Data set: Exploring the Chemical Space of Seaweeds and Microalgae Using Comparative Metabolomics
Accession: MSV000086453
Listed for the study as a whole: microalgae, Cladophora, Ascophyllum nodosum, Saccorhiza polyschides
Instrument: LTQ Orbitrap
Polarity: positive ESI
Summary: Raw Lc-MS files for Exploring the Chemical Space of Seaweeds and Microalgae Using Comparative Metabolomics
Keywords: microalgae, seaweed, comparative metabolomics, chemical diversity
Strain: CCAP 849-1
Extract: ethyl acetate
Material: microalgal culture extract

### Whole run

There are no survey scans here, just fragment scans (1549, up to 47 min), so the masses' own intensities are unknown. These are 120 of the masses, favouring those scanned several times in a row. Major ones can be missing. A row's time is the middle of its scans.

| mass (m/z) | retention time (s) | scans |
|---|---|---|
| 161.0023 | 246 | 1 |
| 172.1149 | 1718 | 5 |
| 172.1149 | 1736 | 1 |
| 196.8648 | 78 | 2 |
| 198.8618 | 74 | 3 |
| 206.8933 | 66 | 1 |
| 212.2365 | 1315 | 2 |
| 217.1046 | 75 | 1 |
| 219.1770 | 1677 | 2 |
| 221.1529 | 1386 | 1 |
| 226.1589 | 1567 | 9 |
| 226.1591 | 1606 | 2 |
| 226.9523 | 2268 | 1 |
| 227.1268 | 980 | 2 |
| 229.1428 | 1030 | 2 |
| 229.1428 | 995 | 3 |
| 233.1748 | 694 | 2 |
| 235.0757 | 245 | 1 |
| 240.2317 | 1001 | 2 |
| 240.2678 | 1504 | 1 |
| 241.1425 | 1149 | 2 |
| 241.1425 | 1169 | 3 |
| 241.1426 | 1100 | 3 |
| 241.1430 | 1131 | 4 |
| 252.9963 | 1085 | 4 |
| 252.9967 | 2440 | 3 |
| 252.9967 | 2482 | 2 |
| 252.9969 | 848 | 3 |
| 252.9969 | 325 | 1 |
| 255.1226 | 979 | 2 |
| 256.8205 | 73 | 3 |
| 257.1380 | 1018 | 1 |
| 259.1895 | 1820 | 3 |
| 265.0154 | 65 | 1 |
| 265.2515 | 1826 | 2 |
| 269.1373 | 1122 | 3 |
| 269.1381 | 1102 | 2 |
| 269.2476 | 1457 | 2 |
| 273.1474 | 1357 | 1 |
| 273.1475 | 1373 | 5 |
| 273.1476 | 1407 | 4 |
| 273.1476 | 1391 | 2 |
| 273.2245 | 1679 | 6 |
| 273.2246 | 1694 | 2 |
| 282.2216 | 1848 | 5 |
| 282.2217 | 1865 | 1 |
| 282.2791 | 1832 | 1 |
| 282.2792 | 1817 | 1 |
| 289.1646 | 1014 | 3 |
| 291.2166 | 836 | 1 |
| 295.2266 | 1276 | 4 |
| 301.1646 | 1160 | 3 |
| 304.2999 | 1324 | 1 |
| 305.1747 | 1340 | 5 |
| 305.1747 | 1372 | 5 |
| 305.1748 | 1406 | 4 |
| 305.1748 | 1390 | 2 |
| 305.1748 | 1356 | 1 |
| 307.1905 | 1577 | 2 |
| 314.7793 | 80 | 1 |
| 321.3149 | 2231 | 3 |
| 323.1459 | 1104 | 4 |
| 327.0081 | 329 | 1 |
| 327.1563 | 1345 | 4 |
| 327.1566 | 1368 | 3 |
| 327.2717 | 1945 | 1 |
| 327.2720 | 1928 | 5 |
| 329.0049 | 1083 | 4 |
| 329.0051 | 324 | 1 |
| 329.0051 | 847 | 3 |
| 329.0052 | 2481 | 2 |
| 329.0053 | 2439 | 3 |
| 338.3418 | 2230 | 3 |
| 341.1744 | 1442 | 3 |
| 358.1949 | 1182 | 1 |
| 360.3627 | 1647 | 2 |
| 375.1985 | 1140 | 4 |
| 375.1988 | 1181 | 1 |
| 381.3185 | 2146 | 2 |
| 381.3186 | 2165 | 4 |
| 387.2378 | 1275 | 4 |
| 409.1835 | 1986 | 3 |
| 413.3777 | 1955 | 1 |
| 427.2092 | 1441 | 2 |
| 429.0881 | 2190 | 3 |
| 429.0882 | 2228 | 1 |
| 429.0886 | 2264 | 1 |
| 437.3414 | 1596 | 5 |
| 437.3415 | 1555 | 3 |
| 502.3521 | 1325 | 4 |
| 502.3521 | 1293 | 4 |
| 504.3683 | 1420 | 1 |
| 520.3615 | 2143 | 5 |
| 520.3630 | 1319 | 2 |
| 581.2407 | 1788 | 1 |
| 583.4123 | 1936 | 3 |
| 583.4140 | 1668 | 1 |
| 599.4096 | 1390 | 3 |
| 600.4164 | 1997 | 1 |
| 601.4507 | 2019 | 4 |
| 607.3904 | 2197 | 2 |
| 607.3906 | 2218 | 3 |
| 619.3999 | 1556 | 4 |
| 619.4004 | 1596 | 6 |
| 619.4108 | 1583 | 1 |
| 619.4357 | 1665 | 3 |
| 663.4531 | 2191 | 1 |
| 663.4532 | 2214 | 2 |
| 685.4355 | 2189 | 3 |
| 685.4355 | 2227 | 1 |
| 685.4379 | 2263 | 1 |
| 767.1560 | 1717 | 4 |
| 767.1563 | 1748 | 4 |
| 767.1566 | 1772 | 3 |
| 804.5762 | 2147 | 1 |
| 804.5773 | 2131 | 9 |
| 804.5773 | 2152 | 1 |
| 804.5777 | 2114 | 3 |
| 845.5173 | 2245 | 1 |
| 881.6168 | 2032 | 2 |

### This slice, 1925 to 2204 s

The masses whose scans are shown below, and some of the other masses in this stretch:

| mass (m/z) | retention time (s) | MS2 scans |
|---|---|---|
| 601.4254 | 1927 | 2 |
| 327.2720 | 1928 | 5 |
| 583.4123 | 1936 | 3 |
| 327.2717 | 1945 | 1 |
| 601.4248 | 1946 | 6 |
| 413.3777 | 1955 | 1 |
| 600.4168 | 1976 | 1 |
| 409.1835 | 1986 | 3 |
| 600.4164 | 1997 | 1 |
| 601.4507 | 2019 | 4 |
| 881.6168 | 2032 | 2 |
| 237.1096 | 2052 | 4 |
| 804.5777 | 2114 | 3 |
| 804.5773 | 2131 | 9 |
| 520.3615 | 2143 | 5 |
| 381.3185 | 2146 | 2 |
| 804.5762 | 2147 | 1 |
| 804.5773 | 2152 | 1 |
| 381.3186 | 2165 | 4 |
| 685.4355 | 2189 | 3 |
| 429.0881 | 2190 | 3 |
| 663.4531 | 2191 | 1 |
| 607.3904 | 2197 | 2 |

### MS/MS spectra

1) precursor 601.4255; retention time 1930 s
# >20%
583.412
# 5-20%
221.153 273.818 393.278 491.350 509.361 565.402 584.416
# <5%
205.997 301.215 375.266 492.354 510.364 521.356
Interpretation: Tentative composition C40H57O4+.

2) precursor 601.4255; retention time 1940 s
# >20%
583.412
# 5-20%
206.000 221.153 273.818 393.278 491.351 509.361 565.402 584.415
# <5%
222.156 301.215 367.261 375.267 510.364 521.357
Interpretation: Tentative composition C40H57O4+.

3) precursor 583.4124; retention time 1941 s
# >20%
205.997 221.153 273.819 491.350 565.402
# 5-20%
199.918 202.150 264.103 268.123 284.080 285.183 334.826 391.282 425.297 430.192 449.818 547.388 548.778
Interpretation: Mass differences fit H2O to 565.402. No formula scored well. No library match.

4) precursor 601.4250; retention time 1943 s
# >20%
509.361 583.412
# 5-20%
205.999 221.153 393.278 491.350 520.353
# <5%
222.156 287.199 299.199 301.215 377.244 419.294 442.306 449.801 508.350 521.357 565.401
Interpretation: Tentative composition C40H57O4+.

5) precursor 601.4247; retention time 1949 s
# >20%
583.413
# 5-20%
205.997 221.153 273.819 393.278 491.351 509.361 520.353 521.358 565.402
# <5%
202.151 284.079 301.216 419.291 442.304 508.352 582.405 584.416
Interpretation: Tentative composition C40H57O4+.

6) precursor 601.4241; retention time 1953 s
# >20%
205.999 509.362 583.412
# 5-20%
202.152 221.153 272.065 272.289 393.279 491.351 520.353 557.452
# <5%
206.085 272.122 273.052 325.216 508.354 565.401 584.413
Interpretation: Tentative composition C40H57O4+. A better scan would help confirm this.

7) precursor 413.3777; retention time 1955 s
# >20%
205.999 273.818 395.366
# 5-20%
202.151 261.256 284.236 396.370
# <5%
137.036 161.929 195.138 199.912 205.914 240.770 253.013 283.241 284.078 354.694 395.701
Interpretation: Likely formula C29H48O ([M+H]+, ion C29H49O+).
Possible structures for C29H48O [M+H]+ (probability):
- 0.26 4,4-dimethyl-8,14-cholestadien-3beta-ol, CC(C)CCCC(C)C1CC=C2C3=C(CCC21C)C1(C)CCC(O)C(C)(C)C1CC3
- 0.08 4,4-dimethyl-5alpha-cholesta-8,24-dien-3beta-ol, CC(C)=CCCC(C)C1CCC2C3=C(CCC21C)C1(C)CCC(O)C(C)(C)C1CC3
- 0.66 other
Assigned peaks:
- 395.366: C29H47+ (H2O lost)

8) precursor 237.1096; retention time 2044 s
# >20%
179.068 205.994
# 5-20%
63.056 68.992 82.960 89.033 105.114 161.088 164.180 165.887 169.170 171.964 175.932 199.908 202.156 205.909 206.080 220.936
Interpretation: By mass alone: 105.114 C3H13N4+. No formula scored well. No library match.

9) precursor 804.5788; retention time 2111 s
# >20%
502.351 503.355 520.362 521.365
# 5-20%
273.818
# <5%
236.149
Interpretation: Likely formula C50H77NO7 ([M+H]+, ion C50H78NO7+).

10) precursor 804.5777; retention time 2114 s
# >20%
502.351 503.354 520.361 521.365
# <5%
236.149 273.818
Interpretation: Composition C50H78NO7+; not identified further.

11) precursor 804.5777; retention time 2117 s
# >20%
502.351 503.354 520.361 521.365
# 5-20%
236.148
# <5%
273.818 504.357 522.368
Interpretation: Composition C50H78NO7+; not identified further.

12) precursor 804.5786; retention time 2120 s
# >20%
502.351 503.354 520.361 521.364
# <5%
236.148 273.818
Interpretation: Composition C50H78NO7+; not identified further.

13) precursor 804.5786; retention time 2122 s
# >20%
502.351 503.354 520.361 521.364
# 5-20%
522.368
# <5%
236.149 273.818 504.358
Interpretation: Composition C50H78NO7+; not identified further.

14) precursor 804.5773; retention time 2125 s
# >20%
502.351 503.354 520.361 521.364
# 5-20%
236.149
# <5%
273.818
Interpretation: Composition C50H78NO7+; not identified further.

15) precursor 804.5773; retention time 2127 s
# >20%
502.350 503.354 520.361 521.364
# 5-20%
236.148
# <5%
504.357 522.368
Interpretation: Composition C50H78NO7+; not identified further.

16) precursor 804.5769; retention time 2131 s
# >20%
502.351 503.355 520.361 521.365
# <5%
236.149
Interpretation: Composition C50H78NO7+; not identified further.

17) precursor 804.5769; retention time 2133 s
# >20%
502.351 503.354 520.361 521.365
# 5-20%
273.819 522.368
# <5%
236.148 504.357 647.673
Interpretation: Composition C50H78NO7+; not identified further.

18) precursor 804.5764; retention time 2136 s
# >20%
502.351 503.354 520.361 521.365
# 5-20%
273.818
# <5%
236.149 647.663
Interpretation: Composition C50H78NO7+; not identified further.

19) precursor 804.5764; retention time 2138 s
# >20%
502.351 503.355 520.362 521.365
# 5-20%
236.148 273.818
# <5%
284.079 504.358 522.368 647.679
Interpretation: Composition C50H78NO7+; not identified further.

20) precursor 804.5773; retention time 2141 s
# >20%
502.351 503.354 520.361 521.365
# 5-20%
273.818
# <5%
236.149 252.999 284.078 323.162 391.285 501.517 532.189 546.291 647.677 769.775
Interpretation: Composition C50H78NO7+; not identified further.

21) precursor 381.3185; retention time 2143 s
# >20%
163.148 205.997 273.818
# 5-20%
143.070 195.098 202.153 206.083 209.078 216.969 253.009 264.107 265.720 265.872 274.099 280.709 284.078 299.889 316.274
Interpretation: By mass alone: 163.148 C12H19+, 143.070 C7H11O3+. No formula scored well. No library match.

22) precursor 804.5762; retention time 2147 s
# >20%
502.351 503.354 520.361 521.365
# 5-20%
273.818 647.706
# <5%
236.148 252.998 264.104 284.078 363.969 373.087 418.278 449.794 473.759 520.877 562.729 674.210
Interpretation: Composition C50H78NO7+; not identified further.

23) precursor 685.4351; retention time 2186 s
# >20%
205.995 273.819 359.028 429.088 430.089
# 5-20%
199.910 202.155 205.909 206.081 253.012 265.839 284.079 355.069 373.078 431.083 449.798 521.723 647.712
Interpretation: Composition C42H63NaO4P+; not identified further. This ion alone may not settle the call. Some main peaks are unassigned, so the spectrum may be mixed.

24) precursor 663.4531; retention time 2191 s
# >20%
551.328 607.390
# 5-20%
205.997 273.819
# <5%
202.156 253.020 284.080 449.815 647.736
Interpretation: Likely Tris(2,4-di-tert-butylphenyl)phosphate, CC(C)(C)c1ccc(OP(=O)(Oc2ccc(C(C)(C)C)cc2C(C)(C)C)Oc2ccc(C(C)(C)C)cc2C(C)(C)C)c(C(C)(C)C)c1 (C42H63O4P, [M+H]+). A better scan would help confirm this.
Possible structures for C42H63O4P [M+H]+ (probability):
- 0.82 Tris(2,4-di-tert-butylphenyl)phosphate, CC(C)(C)c1ccc(OP(=O)(Oc2ccc(C(C)(C)C)cc2C(C)(C)C)Oc2ccc(C(C)(C)C)cc2C(C)(C)C)c(C(C)(C)C)c1
- 0.18 other
Assigned peaks:
- 607.390: C38H56O4P+ (C4H8 lost)
- 551.328: C34H48O4P+

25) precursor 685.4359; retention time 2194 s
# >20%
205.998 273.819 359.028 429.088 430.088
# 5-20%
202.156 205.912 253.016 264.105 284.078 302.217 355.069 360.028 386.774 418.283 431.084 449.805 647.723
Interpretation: Comes out with scan 24, and the two masses fit one molecule, C42H63O4P, as [M+H]+ there and [M+Na]+ here. So this ion is probably C42H63NaO4P+.

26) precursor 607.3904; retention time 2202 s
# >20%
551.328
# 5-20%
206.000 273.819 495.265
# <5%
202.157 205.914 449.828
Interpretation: Mass differences fit C4H8 to 551.328. Ranked ion formulas (unconfirmed): C40H51N2O3+ 0.09. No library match.

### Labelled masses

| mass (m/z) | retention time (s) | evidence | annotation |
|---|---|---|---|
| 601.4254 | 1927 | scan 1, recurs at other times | tentatively C40H57O4+ (perhaps background, or a peak's tail) |
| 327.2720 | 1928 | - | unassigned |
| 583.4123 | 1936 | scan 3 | unassigned |
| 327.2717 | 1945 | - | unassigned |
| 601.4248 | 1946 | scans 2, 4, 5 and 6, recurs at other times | tentatively C40H57O4+ (perhaps background, or a peak's tail) |
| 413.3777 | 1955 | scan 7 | probably C29H48O [M+H]+ |
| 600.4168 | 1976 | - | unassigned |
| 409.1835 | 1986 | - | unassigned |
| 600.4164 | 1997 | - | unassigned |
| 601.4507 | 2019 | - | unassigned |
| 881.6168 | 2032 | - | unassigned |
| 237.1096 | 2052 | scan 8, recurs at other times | unassigned (perhaps background, or a peak's tail) |
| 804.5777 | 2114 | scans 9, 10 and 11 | probably C50H77NO7 [M+H]+ |
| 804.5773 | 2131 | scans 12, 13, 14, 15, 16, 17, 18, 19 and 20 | probably C50H78NO7+ |
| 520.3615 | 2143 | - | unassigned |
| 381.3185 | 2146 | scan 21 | unassigned |
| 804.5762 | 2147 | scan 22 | probably C50H78NO7+ |
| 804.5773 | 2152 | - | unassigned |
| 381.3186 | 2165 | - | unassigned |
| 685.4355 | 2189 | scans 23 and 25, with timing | probably [M+Na]+ of the molecule that gives 663.4531 (likely Tris(2,4-di-tert-butylphenyl)phosphate), usually a lab contaminant |
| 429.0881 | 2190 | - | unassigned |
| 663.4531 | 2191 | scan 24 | likely Tris(2,4-di-tert-butylphenyl)phosphate, C42H63O4P [M+H]+, usually a lab contaminant |
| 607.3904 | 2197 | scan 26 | unassigned |

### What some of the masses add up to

- At 2191 s, 2 masses probably come from one molecule, likely Tris(2,4-di-tert-butylphenyl)phosphate (C42H63O4P), usually a lab contaminant: 663.4531 [M+H]+ and 685.4355 [M+Na]+.